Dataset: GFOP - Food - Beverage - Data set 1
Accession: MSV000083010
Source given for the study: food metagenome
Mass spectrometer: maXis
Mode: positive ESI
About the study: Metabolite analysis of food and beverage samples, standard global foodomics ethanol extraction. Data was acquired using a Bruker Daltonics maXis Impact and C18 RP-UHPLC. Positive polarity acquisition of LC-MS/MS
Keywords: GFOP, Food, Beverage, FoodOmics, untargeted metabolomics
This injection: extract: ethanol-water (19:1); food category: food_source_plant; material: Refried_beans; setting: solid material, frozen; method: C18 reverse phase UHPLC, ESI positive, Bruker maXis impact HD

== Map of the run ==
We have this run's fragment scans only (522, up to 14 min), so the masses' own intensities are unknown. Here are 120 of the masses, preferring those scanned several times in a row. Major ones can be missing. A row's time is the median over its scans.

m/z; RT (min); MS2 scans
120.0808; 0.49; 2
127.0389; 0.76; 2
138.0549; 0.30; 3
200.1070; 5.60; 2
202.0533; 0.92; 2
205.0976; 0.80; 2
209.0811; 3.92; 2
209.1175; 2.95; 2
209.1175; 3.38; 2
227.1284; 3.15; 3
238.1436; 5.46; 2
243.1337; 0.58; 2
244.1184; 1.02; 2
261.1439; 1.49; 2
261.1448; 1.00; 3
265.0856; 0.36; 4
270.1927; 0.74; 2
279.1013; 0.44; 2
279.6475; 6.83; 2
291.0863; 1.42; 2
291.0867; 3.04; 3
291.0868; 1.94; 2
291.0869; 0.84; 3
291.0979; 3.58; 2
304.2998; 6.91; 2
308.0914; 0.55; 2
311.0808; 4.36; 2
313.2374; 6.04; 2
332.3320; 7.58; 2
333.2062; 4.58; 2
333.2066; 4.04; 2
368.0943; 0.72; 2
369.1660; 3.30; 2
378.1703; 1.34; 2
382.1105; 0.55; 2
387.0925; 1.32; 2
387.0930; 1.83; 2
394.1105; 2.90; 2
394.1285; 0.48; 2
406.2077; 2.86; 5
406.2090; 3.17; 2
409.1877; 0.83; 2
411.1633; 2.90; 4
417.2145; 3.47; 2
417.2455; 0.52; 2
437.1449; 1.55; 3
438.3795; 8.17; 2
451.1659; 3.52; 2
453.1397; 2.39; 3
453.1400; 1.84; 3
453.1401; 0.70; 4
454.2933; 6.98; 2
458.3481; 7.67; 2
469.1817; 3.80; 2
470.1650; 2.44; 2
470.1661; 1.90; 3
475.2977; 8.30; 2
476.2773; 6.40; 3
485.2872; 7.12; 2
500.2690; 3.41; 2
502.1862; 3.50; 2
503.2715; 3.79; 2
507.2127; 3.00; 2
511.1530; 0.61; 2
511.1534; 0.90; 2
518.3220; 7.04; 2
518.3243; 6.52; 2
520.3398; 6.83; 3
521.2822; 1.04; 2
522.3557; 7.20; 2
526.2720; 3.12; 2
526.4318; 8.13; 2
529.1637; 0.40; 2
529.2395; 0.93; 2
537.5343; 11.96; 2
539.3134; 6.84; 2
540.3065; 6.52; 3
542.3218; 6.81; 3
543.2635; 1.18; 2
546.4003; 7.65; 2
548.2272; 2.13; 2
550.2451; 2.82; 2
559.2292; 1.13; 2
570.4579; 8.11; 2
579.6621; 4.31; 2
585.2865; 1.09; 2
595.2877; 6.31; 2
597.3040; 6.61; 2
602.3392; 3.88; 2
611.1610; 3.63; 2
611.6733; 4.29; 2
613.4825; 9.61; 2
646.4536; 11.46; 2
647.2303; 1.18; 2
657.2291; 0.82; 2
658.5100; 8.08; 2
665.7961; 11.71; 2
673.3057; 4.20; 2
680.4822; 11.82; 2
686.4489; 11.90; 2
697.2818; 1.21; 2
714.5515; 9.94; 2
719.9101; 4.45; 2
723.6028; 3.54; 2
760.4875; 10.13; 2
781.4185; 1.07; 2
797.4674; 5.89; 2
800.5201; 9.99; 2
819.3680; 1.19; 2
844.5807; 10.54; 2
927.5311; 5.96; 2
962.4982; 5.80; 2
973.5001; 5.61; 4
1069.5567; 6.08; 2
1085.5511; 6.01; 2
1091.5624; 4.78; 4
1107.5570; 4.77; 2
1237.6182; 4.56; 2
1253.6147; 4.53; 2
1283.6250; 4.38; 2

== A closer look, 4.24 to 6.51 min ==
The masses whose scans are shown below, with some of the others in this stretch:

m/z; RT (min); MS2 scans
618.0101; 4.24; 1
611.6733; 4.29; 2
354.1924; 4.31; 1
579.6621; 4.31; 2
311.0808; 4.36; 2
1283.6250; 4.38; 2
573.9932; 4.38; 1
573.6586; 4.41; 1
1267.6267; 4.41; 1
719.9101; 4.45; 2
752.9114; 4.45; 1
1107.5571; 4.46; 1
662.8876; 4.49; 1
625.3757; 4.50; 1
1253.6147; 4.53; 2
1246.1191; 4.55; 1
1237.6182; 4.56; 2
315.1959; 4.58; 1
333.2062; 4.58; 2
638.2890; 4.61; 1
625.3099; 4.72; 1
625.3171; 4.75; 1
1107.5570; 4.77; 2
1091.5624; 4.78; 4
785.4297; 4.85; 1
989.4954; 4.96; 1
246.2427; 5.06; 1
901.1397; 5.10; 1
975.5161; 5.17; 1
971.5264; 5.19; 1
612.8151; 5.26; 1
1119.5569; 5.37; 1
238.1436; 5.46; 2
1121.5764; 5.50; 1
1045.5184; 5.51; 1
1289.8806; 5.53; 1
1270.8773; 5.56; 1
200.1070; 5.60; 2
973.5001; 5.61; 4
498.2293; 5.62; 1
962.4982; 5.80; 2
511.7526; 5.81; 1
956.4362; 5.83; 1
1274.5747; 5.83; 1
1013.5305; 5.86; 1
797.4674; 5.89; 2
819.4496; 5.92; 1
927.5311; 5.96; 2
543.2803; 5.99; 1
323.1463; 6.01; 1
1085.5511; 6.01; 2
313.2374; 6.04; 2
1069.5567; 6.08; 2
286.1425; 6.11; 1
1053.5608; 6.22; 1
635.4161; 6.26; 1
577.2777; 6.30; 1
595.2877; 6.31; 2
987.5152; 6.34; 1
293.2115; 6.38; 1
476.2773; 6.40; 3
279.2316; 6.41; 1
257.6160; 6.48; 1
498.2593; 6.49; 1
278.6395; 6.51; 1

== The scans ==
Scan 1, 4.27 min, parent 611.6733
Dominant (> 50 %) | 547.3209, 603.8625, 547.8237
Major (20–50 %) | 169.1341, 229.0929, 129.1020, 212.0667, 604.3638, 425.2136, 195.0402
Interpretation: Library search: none. No confident formula. Small ions: 169.1341 C9H17N2O+, 129.1020 C6H13N2O+.

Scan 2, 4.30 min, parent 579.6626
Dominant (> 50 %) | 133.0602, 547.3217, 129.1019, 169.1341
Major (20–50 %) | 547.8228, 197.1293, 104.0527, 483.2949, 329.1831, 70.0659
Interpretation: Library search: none. No confident formula. Small ions: 169.1341 C9H17N2O+.

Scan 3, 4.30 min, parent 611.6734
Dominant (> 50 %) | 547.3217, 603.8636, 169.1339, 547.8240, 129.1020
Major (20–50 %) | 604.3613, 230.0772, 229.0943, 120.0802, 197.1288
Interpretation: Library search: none. No confident formula. Small ions: 169.1339 C9H17N2O+, 129.1020 C6H13N2O+, 120.0802 C8H10N+. Possible markers: 120.0802 (phenylalanine immonium).

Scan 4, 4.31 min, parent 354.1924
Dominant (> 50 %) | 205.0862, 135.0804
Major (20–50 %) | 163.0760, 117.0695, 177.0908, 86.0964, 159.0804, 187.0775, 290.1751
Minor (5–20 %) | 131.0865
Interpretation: Likely formula C18H27NO6 ([M+H]+, ion C18H28NO6+). Likely class: Carboxylic acids and derivatives.
Assigned peaks: 86.0964 C5H12N+; 117.0695 C9H9+; 131.0865 C10H11+; 135.0804 C9H11O+; 159.0804 C11H11O+ loss of C7H17NO5; 163.0760 C10H11O2+ loss of C8H17NO4; 177.0908 C11H13O2+ loss of C7H15NO4; 205.0862 C12H13O3+ loss of C6H15NO3; 290.1751 C17H24NO3+ loss of CH2O2 + H2O

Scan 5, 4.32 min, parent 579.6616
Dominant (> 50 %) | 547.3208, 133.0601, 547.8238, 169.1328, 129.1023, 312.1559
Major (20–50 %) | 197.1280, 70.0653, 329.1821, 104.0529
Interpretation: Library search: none. No confident formula. Small ions: 129.1023 C6H13N2O+, 70.0653 C4H8N+. Possible markers: 70.0653 (proline immonium).

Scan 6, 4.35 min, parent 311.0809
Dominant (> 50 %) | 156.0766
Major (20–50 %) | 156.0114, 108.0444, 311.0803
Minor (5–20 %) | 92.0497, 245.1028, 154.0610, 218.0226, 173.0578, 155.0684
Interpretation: [M+H]+ of C12H14N4O4S, probably Sulfadimethoxine, COc1cc(NS(=O)(=O)c2ccc(N)cc2)nc(OC)n1.
Assigned peaks: 92.0497 C6H6N+ from *c1ccc(N)cc1; 108.0444 C6H6NO+; 154.0610 C6H8N3O2+ from *Nc1cc(OC)nc(OC)n1; 156.0114 C6H6NO2S+ from *S(=O)(=O)c1ccc(N)cc1; 156.0766 C6H10N3O2+ from *Nc1cc(OC)nc(OC)n1; 218.0226 C6H8N3O4S+ from *S(=O)(=O)Nc1cc(OC)nc(OC)n1; 245.1028 C12H13N4O2+ loss of H2O2S; 311.0803 precursor
Structure candidates for C12H14N4O4S [M+H]+, most likely first: Sulfadimethoxine, COc1cc(NS(=O)(=O)c2ccc(N)cc2)nc(OC)n1 (79%); sulphamoprine, COc1cc(OC)nc(NS(=O)(=O)c2ccc(N)cc2)n1 (9%); Sulfadoxine, COc1ncnc(NS(=O)(=O)c2ccc(N)cc2)c1OC (5%); other (7%)

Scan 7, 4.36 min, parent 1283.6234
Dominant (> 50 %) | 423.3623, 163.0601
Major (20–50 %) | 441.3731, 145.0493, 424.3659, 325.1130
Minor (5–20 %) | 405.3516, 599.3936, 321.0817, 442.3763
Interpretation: Composition C60H99O29+; not identified further.
Assigned peaks: 145.0493 C6H9O4+; 163.0601 C6H11O5+; 321.0817 C12H17O10+; 325.1130 C12H21O10+; 405.3516 C30H45+; 423.3623 C30H47O+; 441.3731 C30H49O2+

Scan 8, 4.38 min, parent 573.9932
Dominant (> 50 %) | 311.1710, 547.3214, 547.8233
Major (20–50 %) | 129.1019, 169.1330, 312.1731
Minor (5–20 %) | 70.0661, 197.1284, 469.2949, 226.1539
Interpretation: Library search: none. No confident formula.

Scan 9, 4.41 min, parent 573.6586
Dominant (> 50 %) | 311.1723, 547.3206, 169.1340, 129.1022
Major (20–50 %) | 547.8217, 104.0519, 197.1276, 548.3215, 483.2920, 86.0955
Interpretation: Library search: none. No confident formula. Small ions: 169.1340 C9H17N2O+, 129.1022 C6H13N2O+.

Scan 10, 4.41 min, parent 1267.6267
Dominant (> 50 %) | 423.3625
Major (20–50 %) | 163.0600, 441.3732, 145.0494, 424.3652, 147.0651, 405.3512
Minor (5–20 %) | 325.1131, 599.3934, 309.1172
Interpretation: [M+H]+ of C60H98O28; a weak lead is CC1OC(OC2C(OC3C(OC4CCC5(C)C(CCC6(C)C5CC=C5C7CC(C)(C)CC(OC8OC(CO)C(O)C(O)C8OC8OC(CO)C(O)C(O)C8O)C7(C)CCC56C)C4(C)CO)OC(C(=O)O)C(O)C3O)OC(CO)C(O)C2O)C(O)C(O)C1O or something close to it. Likely class: Prenol lipids.
Assigned peaks: 145.0494 C6H9O4+; 147.0651 C6H11O4+; 163.0600 C6H11O5+; 309.1172 C12H21O9+; 325.1131 C12H21O10+; 405.3512 C30H45+; 423.3625 C30H47O+; 441.3732 C30H49O2+

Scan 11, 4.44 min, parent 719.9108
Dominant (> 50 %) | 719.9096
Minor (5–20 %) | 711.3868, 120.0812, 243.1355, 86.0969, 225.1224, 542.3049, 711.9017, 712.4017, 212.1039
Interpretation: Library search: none. No confident formula. Small ions: 120.0812 C8H10N+, 86.0969 C5H12N+. Possible markers: 120.0812 (phenylalanine immonium), 86.0969 (leucine or isoleucine immonium).

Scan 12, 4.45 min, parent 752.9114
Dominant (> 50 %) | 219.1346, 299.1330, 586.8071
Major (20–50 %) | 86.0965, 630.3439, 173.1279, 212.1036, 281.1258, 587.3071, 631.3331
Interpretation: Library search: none. No confident formula. Small ions: 86.0965 C5H12N+. Possible markers: 86.0965 (leucine or isoleucine immonium).

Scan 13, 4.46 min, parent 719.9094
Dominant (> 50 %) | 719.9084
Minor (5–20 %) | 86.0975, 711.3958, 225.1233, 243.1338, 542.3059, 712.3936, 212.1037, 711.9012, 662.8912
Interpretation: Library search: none. No confident formula.

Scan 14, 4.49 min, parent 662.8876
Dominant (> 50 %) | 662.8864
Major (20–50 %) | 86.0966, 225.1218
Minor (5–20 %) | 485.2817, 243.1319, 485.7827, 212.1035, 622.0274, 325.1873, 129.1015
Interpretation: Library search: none. No confident formula. Small ions: 86.0966 C5H12N+. Possible markers: 86.0966 (leucine or isoleucine immonium).

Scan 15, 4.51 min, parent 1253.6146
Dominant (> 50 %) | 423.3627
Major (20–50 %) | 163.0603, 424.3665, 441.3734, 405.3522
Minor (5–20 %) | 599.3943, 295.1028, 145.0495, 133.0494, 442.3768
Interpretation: [M+H]+ of C59H96O28; a weak lead is CC1(C)CC(OC2OCC(O)C(O)C2OC2OC(CO)C(O)C(O)C2O)C2(C)CCC3(C)C(=CCC4C5(C)CCC(OC6OC(C(=O)O)C(O)C(O)C6OC6OC(CO)C(O)C(O)C6OC6OC(CO)C(O)C(O)C6O)C(C)(CO)C5CCC43C)C2C1 or something close to it.
Assigned peaks: 133.0494 C5H9O4+; 145.0495 C6H9O4+; 163.0603 C6H11O5+; 295.1028 C11H19O9+; 405.3522 C30H45+; 423.3627 C30H47O+; 441.3734 C30H49O2+

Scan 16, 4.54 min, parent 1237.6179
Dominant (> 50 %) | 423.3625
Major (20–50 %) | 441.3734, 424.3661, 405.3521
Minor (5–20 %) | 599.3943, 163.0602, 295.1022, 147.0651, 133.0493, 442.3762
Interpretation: Likely formula C59H96O27 ([M+H]+, ion C59H97O27+).
Assigned peaks: 133.0493 C5H9O4+; 147.0651 C6H11O4+; 163.0602 C6H11O5+; 295.1022 C11H19O9+; 405.3521 C30H45+; 423.3625 C30H47O+; 441.3734 C30H49O2+
Structure candidates for C59H96O27 [M+H]+, most likely first: CC1OC(OC2C(OC3C(C(=O)O)OC(OC4CCC5(C)C(CCC6(C)C5CCC57OCC8(CCC(C)(C)CC85)C(O)CC67C)C4(C)C)C(OC4OC(CO)C(OC5OC(CO)C(O)C5O)C(O)C4O)C3O)OC(CO)C(O)C2O)C(O)C(O)C1O (7%); CC1OC(OC2C(OC3C(O)C(C(=O)O)OC(OC4CCC5(C)C(CCC6(C)C5CCC57OCC8(CCC(C)(C)CC85)C(O)CC67C)C4(C)C)C3OC3OC(CO)C(OC4OCC(O)C(O)C4O)C(O)C3O)OC(CO)C(O)C2O)C(O)C(O)C1O (6%); CC1OC(OC2C(OC3C(OC4CCC5(C)C(CCC6(C)C5CC=C5C7CC(C)(C)CC(OC8OCC(O)C(O)C8OC8OC(CO)C(O)C(O)C8O)C7(C)CCC56C)C4(C)CO)OC(C(=O)O)C(O)C3O)OC(CO)C(O)C2O)C(O)C(O)C1O (4%); other (83%)

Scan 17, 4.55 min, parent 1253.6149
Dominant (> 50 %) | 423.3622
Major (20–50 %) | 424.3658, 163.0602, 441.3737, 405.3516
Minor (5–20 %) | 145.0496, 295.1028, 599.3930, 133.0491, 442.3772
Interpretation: [M+H]+ of C59H96O28; a weak lead is CC1(C)CC(OC2OCC(O)C(O)C2OC2OC(CO)C(O)C(O)C2O)C2(C)CCC3(C)C(=CCC4C5(C)CCC(OC6OC(C(=O)O)C(O)C(O)C6OC6OC(CO)C(O)C(O)C6OC6OC(CO)C(O)C(O)C6O)C(C)(CO)C5CCC43C)C2C1 or something close to it.
Assigned peaks: 133.0491 C5H9O4+; 145.0496 C6H9O4+; 163.0602 C6H11O5+; 295.1028 C11H19O9+; 405.3516 C30H45+; 423.3622 C30H47O+; 441.3737 C30H49O2+

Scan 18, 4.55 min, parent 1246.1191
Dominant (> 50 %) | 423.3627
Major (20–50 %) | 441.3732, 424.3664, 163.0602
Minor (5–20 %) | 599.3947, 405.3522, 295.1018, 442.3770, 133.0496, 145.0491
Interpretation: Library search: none. No confident formula. Small ions: 163.0602 C6H11O5+, 133.0496 C5H9O4+. Possible markers: 163.0602 (hexose oxonium).

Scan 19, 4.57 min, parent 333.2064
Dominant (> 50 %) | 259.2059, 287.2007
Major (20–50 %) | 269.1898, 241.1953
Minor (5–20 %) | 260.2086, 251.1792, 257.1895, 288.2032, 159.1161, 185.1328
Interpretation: Likely formula C20H28O4 ([M+H]+, ion C20H29O4+). Likely class: Prenol lipids.
Assigned peaks: 159.1161 C12H15+ loss of C8H14O4; 185.1328 C14H17+ loss of C6H12O4; 241.1953 C18H25+ loss of C2H4O4; 251.1792 C19H23+; 257.1895 C18H25O+ loss of C2H4O3; 259.2059 C18H27O+ loss of C2H2O3; 269.1898 C19H25O+ loss of CH2O2 + H2O; 287.2007 C19H27O2+ loss of CH2O2

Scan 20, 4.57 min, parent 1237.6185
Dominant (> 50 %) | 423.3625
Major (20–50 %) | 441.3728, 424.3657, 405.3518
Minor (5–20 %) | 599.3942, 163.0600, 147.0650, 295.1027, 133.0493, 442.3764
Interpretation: Likely formula C59H96O27 ([M+H]+, ion C59H97O27+).
Assigned peaks: 133.0493 C5H9O4+; 147.0650 C6H11O4+; 163.0600 C6H11O5+; 295.1027 C11H19O9+; 405.3518 C30H45+; 423.3625 C30H47O+; 441.3728 C30H49O2+
Structure candidates for C59H96O27 [M+H]+, most likely first: CC1OC(OC2C(OC3C(C(=O)O)OC(OC4CCC5(C)C(CCC6(C)C5CCC57OCC8(CCC(C)(C)CC85)C(O)CC67C)C4(C)C)C(OC4OC(CO)C(OC5OC(CO)C(O)C5O)C(O)C4O)C3O)OC(CO)C(O)C2O)C(O)C(O)C1O (7%); CC1OC(OC2C(OC3C(O)C(C(=O)O)OC(OC4CCC5(C)C(CCC6(C)C5CCC57OCC8(CCC(C)(C)CC85)C(O)CC67C)C4(C)C)C3OC3OC(CO)C(OC4OCC(O)C(O)C4O)C(O)C3O)OC(CO)C(O)C2O)C(O)C(O)C1O (6%); CC1OC(OC2C(OC3C(OC4CCC5(C)C(CCC6(C)C5CC=C5C7CC(C)(C)CC(OC8OCC(O)C(O)C8OC8OC(CO)C(O)C(O)C8O)C7(C)CCC56C)C4(C)CO)OC(C(=O)O)C(O)C3O)OC(CO)C(O)C2O)C(O)C(O)C1O (4%); other (83%)

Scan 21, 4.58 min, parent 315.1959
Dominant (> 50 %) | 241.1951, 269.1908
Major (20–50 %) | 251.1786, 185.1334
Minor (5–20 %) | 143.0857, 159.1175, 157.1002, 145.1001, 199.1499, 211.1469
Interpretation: Elutes with scan 19, and together they fit one molecule, C20H28O4, as [M+H]+ there and [M+H-H2O]+ here. The ion is then C20H27O3+.
Assigned peaks: 143.0857 C11H11+ loss of C9H16O3; 159.1175 C12H15+ loss of C8H12O3; 185.1334 C14H17+ loss of C6H10O3; 241.1951 C18H25+ loss of C2H2O3; 251.1786 C19H23+ loss of CH2O2 + H2O; 269.1908 C19H25O+ loss of CH2O2

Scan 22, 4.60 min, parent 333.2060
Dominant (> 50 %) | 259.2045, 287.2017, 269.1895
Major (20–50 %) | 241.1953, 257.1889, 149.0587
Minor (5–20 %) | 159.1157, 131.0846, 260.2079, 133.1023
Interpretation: Likely formula C20H28O4 ([M+H]+, ion C20H29O4+).

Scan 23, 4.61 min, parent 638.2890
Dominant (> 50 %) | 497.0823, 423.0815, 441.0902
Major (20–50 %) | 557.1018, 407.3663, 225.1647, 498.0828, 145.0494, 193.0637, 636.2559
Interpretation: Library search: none. No confident formula.

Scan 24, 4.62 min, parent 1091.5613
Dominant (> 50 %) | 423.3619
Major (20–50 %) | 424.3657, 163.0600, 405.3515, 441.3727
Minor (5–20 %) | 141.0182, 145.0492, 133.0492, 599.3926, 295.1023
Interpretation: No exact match. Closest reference: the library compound, CC1(C)CCC2(COC3OC(CO)C(O)C(O)C3O)C(O)CC3(C)C(=CCC4C5(C)CCC(OC6OC(COC7OC(COC8OCC(O)C(O)C8O)C(O)C(O)C7O)C(O)C(O)C6O)C(C)(C)C5CCC43C)C2C1 ([M+H]+ 1077.5840), shifted by +13.9793 (+O -H2). 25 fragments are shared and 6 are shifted. Likely C53H86O23, observed as [M+H]+. Probably CH2 oxidized to a carbonyl; the site is not known. The formula is firmer than the structure.
Assigned peaks: 133.0492 C5H9O4+; 141.0182 C6H5O4+; 145.0492 C6H9O4+; 163.0600 C6H11O5+; 295.1023 C11H19O9+; 405.3515 C30H45+; 423.3619 C30H47O+; 441.3727 C30H49O2+

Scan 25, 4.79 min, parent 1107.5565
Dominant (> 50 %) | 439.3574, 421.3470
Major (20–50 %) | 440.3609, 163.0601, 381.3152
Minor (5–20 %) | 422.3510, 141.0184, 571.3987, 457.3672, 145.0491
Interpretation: [M+H]+ of C53H86O24; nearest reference CC1(C)CC2C3=CCC4C5(C)CCC(OC6OC(C(=O)O)C(O)C(O)C6OC6OC(CO)C(O)C(O)C6O)C(C)(CO)C5CCC4(C)C3(C)CCC2(C)C(OC2OCC(O)C(OC3OC(CO)C(O)C(O)C3O)C2O)C1O, or a close isomer.
Assigned peaks: 141.0184 C6H5O4+; 145.0491 C6H9O4+; 163.0601 C6H11O5+; 381.3152 C27H41O+; 421.3470 C30H45O+; 439.3574 C30H47O2+; 457.3672 C30H49O3+

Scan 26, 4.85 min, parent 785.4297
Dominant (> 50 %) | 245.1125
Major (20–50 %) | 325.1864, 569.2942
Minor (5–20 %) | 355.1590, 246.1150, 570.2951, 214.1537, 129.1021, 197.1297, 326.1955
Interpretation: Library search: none. No confident formula. Small ions: 129.1021 C6H13N2O+.

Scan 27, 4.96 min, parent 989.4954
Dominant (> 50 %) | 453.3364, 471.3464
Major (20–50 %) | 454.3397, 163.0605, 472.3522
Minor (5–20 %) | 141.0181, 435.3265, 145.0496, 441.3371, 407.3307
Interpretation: [M+H]+ of C48H76O21; a weak lead is CC1(C)CCC2(C(=O)OC3OC(CO)C(O)C(O)C3O)CCC3(C)C(=CCC4C5(C)CC(O)C(OC6OC(C(=O)O)C(O)C(O)C6OC6OC(CO)C(O)C(O)C6O)C(C)(CO)C5CCC43C)C2C1 or something close to it.
Assigned peaks: 141.0181 C6H5O4+; 145.0496 C6H9O4+; 163.0605 C6H11O5+; 407.3307 C29H43O+; 435.3265 C30H43O2+; 441.3371 C29H45O3+; 453.3364 C30H45O3+; 471.3464 C30H47O4+

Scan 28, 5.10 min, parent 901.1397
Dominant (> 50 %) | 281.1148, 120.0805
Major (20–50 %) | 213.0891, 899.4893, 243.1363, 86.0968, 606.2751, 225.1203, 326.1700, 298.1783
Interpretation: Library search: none. No confident formula. Small ions: 120.0805 C8H10N+, 86.0968 C5H12N+. Possible markers: 120.0805 (phenylalanine immonium), 86.0968 (leucine or isoleucine immonium).

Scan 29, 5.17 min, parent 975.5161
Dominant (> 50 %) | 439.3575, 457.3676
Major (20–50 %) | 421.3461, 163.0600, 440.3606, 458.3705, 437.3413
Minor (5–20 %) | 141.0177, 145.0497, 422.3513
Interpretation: Likely formula C48H78O20 ([M+H]+, ion C48H79O20+).
Assigned peaks: 141.0177 C6H5O4+; 145.0497 C6H9O4+; 163.0600 C6H11O5+; 421.3461 C30H45O+; 437.3413 C30H45O2+; 439.3575 C30H47O2+; 457.3676 C30H49O3+

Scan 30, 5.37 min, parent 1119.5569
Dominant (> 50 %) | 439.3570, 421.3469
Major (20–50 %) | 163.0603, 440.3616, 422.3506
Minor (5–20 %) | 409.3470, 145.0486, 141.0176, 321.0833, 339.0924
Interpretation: [M+H]+ of C54H86O24; a weak lead is CC1(C)CCC2(C(=O)OC3OC(CO)C(O)C(O)C3O)CCC3(C)C(=CCC4C5(C)CCC(OC6OC(C(=O)O)C(O)C(O)C6OC6OC(CO)C(OC7OC(CO)C(O)C(O)C7O)C(O)C6O)C(C)(C)C5CCC43C)C2C1 or something close to it.
Assigned peaks: 141.0176 C6H5O4+; 163.0603 C6H11O5+; 339.0924 C12H19O11+; 409.3470 C29H45O+; 421.3469 C30H45O+; 439.3570 C30H47O2+

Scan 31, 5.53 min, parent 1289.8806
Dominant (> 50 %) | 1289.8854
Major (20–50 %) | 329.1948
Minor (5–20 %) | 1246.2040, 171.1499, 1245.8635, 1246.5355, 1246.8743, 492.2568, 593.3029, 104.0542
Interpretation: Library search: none. No confident formula. Losses from the precursor: HNCO to 1246.8743. Small ions: 171.1499 C9H19N2O+.

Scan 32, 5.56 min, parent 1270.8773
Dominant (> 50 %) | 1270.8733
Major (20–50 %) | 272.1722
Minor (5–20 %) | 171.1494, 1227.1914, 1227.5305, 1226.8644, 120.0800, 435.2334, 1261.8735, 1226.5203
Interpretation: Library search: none. No confident formula. Small ions: 171.1494 C9H19N2O+.

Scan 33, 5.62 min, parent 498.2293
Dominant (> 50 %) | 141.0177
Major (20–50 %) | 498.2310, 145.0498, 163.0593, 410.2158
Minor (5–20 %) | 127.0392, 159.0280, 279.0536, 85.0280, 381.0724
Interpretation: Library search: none. No confident formula. Small ions: 145.0498 C6H9O4+, 127.0392 C6H7O3+, 85.0280 C4H5O2+.

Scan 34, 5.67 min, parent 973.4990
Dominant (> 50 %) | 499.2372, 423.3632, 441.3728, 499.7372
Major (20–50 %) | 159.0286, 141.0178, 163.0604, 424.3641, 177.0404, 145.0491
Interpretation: Ion formula probably C48H77O20+.
Assigned peaks: 141.0178 C6H5O4+; 145.0491 C6H9O4+; 159.0286 C6H7O5+; 163.0604 C6H11O5+; 177.0404 C6H9O6+; 423.3632 C30H47O+; 441.3728 C30H49O2+; 499.2372 C21H39O13+

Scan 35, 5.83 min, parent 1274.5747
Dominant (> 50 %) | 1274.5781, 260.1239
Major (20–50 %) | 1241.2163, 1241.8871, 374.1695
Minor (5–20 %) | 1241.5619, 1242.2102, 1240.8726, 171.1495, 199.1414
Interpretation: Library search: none. No confident formula. Small ions: 171.1495 C9H19N2O+.

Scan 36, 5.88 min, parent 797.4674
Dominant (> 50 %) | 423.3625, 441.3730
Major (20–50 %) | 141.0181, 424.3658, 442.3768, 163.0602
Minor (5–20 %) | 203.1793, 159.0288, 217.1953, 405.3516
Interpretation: [M+H]+ of C42H68O14; a weak lead is Soyasaponin III, CC1(C)CC(O)C2(C)CCC3(C)C(=CCC4C5(C)CCC(OC6OC(C(=O)O)C(O)C(O)C6OC6OC(CO)C(O)C(O)C6O)C(C)(CO)C5CCC43C)C2C1 or something close to it. Likely class: Prenol lipids.
Assigned peaks: 141.0181 C6H5O4+; 159.0288 C6H7O5+; 163.0602 C6H11O5+; 203.1793 C15H23+; 217.1953 C16H25+; 405.3516 C30H45+; 423.3625 C30H47O+; 441.3730 C30H49O2+

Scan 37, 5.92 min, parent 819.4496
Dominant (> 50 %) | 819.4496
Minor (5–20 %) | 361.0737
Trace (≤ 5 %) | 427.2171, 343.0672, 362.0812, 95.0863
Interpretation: Comes out with scan 36, and together they fit one molecule, C42H68O14, as [M+H]+ there and [M+Na]+ here. The ion is then C42H68NaO14+.
Assigned peaks: 95.0863 C7H11+; 343.0672 C14H15O10+; 361.0737 C12H18NaO11+; 427.2171 C18H35O11+; 819.4496 precursor
Structure candidates for C42H68O14 [M+Na]+, most likely first: Soyasaponin III, CC1(C)CC(O)C2(C)CCC3(C)C(=CCC4C5(C)CCC(OC6OC(C(=O)O)C(O)C(O)C6OC6OC(CO)C(O)C(O)C6O)C(C)(CO)C5CCC43C)C2C1 (18%); CC1(C)CC2C3=CCC4C5(C)CCC(OC6OC(C(=O)O)C(O)C(O)C6OC6OC(CO)C(O)C(O)C6O)C(C)(CO)C5CCC4(C)C3(C)CCC2(C)CC1O (4%); other (78%)

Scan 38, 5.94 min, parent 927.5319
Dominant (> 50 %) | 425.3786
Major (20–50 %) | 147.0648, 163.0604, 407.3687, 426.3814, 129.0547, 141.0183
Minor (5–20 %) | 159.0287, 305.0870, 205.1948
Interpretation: Likely formula C48H78O17 ([M+H]+, ion C48H79O17+).
Assigned peaks: 129.0547 C6H9O3+; 141.0183 C6H5O4+; 147.0648 C6H11O4+; 159.0287 C6H7O5+; 163.0604 C6H11O5+; 205.1948 C15H25+; 305.0870 C12H17O9+; 407.3687 C30H47+; 425.3786 C30H49O+

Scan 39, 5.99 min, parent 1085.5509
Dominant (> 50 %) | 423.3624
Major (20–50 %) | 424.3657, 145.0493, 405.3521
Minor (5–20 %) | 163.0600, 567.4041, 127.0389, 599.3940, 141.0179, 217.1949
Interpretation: Likely CC1=C(O)C(=O)CC(OC2CC(C)(C)CC3C4=CCC5C6(C)CCC(OC7OC(C(=O)O)C(O)C(O)C7OC7OC(CO)C(O)C(O)C7OC7OC(CO)C(O)C(O)C7O)C(C)(CO)C6CCC5(C)C4(C)CCC23C)O1 or a close isomer (C54H84O22, [M+H]+). Likely class: Prenol lipids.
Assigned peaks: 127.0389 C6H7O3+; 141.0179 C6H5O4+; 145.0493 C6H9O4+; 163.0600 C6H11O5+; 217.1949 C16H25+; 405.3521 C30H45+; 423.3624 C30H47O+; 599.3940 C36H55O7+

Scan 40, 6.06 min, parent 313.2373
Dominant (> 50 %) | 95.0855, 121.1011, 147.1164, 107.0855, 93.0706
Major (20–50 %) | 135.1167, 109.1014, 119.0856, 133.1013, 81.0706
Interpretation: Level 3: related to the [M+H]+ ion of 11-deoxy Prostaglandin F1-beta, CCCCCC(O)C=CC1CCC(O)C1CCCCCCC(=O)O, with -C2H4 (-28.0313 Da). 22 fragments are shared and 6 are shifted. Likely C18H32O4, observed as [M+H]+. The link is tentative.
Assigned peaks: 81.0706 C6H9+; 93.0706 C7H9+; 95.0855 C7H11+; 107.0855 C8H11+; 109.1014 C8H13+; 119.0856 C9H11+; 121.1011 C9H13+ loss of C9H20O4; 133.1013 C10H13+; 135.1167 C10H15+ loss of C8H18O4; 147.1164 C11H15+

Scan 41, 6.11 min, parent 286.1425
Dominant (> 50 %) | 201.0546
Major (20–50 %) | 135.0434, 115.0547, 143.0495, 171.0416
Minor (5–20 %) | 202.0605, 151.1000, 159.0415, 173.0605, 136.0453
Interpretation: Composition C17H20NO3+; not identified further. Likely class: Benzodioxoles.
Assigned peaks: 115.0547 C9H7+ loss of C8H13NO3; 135.0434 C8H7O2+ loss of C9H13NO; 143.0495 C10H7O+ loss of C7H13NO2; 173.0605 C11H9O2+ loss of C6H11NO; 201.0546 C12H9O3+ loss of C5H11N

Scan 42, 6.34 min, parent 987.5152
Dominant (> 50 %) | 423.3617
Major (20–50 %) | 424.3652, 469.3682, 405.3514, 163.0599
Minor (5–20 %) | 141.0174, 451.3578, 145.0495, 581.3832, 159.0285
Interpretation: Likely formula C49H78O20 ([M+H]+, ion C49H79O20+).
Assigned peaks: 141.0174 C6H5O4+; 145.0495 C6H9O4+; 159.0285 C6H7O5+; 163.0599 C6H11O5+; 405.3514 C30H45+; 423.3617 C30H47O+; 451.3578 C31H47O2+; 469.3682 C31H49O3+; 581.3832 C36H53O6+

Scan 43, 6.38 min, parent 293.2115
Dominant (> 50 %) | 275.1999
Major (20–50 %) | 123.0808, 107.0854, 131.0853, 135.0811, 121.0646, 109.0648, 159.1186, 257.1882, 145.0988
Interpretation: Likely formula C18H28O3 ([M+H]+, ion C18H29O3+). Likely class: Fatty Acyls.
Assigned peaks: 107.0854 C8H11+ loss of C10H18O3; 109.0648 C7H9O+ loss of C11H20O2; 121.0646 C8H9O+ loss of C10H20O2; 123.0808 C8H11O+ loss of C10H18O2; 131.0853 C10H11+ loss of C8H18O3; 135.0811 C9H11O+ loss of C9H18O2; 275.1999 C18H27O2+ loss of H2O
Structure candidates for C18H28O3 [M+H]+, most likely first: 8-[3-oxo-2-[(E)-pent-2-enyl]cyclopenten-1-yl]octanoic acid, CCC=CCC1=C(CCCCCCCC(=O)O)CCC1=O (46%); other (54%)

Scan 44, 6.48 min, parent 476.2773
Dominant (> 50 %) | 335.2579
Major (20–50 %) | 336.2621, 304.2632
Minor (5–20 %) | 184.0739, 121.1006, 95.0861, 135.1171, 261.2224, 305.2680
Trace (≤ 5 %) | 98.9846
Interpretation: Composition C23H43NO7P+; not identified further. Likely class: Glycerophospholipids.
Assigned peaks: 95.0861 C7H11+; 98.9846 H4O4P+; 121.1006 C9H13+; 135.1171 C10H15+; 184.0739 C5H15NO4P+; 261.2224 C18H29O+; 304.2632 C20H34NO+ loss of C3H9O6P; 335.2579 C21H35O3+ loss of C2H8NO4P

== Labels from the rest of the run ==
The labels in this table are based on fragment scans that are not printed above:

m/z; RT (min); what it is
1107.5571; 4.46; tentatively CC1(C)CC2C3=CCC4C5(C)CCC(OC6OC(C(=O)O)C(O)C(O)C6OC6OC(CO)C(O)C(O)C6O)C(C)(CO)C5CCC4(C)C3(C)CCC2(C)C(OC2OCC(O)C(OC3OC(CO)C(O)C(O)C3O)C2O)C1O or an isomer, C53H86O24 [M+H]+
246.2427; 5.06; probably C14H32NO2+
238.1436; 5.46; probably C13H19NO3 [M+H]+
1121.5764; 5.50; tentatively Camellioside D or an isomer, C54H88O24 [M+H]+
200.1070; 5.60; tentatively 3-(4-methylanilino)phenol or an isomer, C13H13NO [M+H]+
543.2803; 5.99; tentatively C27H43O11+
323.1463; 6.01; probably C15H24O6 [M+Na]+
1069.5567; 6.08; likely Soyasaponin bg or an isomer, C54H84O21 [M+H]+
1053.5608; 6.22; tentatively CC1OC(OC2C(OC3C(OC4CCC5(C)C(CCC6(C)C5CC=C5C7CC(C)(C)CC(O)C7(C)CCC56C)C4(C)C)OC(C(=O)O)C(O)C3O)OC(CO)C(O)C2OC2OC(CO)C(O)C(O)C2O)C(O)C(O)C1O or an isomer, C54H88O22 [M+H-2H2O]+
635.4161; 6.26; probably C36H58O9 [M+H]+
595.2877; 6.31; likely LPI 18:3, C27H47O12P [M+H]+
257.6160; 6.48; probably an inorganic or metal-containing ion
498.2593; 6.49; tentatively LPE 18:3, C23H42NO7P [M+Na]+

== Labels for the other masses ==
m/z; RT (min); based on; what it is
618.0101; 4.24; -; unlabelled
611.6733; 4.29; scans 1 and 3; unlabelled
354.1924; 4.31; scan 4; probably C18H27NO6 [M+H]+
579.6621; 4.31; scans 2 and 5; unlabelled
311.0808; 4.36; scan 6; likely Sulfadimethoxine, C12H14N4O4S [M+H]+, often an added standard
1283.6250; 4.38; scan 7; C60H99O29+
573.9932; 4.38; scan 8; unlabelled
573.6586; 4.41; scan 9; unlabelled
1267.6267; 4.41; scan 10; tentatively CC1OC(OC2C(OC3C(OC4CCC5(C)C(CCC6(C)C5CC=C5C7CC(C)(C)CC(OC8OC(CO)C(O)C(O)C8OC8OC(CO)C(O)C(O)C8O)C7(C)CCC56C)C4(C)CO)OC(C(=O)O)C(O)C3O)OC(CO)C(O)C2O)C(O)C(O)C1O or an isomer, C60H98O28 [M+H]+
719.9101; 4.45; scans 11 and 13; unlabelled
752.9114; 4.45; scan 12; unlabelled
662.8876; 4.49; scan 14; unlabelled
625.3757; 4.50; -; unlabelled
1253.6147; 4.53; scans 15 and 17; tentatively CC1(C)CC(OC2OCC(O)C(O)C2OC2OC(CO)C(O)C(O)C2O)C2(C)CCC3(C)C(=CCC4C5(C)CCC(OC6OC(C(=O)O)C(O)C(O)C6OC6OC(CO)C(O)C(O)C6OC6OC(CO)C(O)C(O)C6O)C(C)(CO)C5CCC43C)C2C1 or an isomer, C59H96O28 [M+H]+
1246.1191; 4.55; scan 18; unlabelled
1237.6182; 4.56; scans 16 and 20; probably C59H96O27 [M+H]+
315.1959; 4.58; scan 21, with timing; probably [M+H-H2O]+ of the molecule that gives 333.2062 (C20H28O4)
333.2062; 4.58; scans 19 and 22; probably C20H28O4 [M+H]+
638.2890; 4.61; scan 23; unlabelled
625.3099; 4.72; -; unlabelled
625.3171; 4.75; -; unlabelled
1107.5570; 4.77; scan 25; tentatively CC1(C)CC2C3=CCC4C5(C)CCC(OC6OC(C(=O)O)C(O)C(O)C6OC6OC(CO)C(O)C(O)C6O)C(C)(CO)C5CCC4(C)C3(C)CCC2(C)C(OC2OCC(O)C(OC3OC(CO)C(O)C(O)C3O)C2O)C1O or an isomer, C53H86O24 [M+H]+
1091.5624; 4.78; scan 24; probably C53H86O23 [M+H]+
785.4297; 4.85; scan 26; unlabelled
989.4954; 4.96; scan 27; tentatively CC1(C)CCC2(C(=O)OC3OC(CO)C(O)C(O)C3O)CCC3(C)C(=CCC4C5(C)CC(O)C(OC6OC(C(=O)O)C(O)C(O)C6OC6OC(CO)C(O)C(O)C6O)C(C)(CO)C5CCC43C)C2C1 or an isomer, C48H76O21 [M+H]+
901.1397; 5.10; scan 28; unlabelled
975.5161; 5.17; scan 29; probably C48H78O20 [M+H]+
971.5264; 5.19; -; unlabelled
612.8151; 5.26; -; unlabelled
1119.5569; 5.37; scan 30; tentatively CC1(C)CCC2(C(=O)OC3OC(CO)C(O)C(O)C3O)CCC3(C)C(=CCC4C5(C)CCC(OC6OC(C(=O)O)C(O)C(O)C6OC6OC(CO)C(OC7OC(CO)C(O)C(O)C7O)C(O)C6O)C(C)(C)C5CCC43C)C2C1 or an isomer, C54H86O24 [M+H]+
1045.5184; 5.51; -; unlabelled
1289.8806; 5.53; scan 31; unlabelled
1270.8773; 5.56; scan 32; unlabelled
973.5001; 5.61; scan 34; tentatively C48H77O20+
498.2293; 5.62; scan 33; unlabelled
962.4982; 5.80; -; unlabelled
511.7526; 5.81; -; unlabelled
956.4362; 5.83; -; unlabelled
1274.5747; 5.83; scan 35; unlabelled
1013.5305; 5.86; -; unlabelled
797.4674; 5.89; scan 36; tentatively Soyasaponin III or an isomer, C42H68O14 [M+H]+
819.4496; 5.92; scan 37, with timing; probably [M+Na]+ of the molecule that gives 797.4674 (tentatively Soyasaponin III or an isomer)
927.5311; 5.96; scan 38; probably C48H78O17 [M+H]+
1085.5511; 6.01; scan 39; likely CC1=C(O)C(=O)CC(OC2CC(C)(C)CC3C4=CCC5C6(C)CCC(OC7OC(C(=O)O)C(O)C(O)C7OC7OC(CO)C(O)C(O)C7OC7OC(CO)C(O)C(O)C7O)C(C)(CO)C6CCC5(C)C4(C)CCC23C)O1 or an isomer, C54H84O22 [M+H]+
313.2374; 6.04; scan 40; probably C18H32O4 [M+H]+
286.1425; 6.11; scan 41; C17H20NO3+
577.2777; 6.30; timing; probably [M+H-H2O]+ of the molecule that gives 595.2877 (likely LPI 18:3)
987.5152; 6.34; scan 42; probably C49H78O20 [M+H]+
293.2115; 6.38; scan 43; probably C18H28O3 [M+H]+
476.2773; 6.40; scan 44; C23H43NO7P+
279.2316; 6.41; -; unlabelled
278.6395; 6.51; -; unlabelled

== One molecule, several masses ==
- At 4.58 min, 2 masses probably come from one molecule, C20H28O4: 333.2062 [M+H]+ and 315.1959 [M+H-H2O]+.
- At 5.89 min, 2 masses probably come from one molecule, tentatively Soyasaponin III or an isomer (C42H68O14): 797.4674 [M+H]+ and 819.4496 [M+Na]+.
- At 6.31 min, 2 masses probably come from one molecule, likely LPI 18:3 (C27H47O12P): 595.2877 [M+H]+ and 577.2777 [M+H-H2O]+.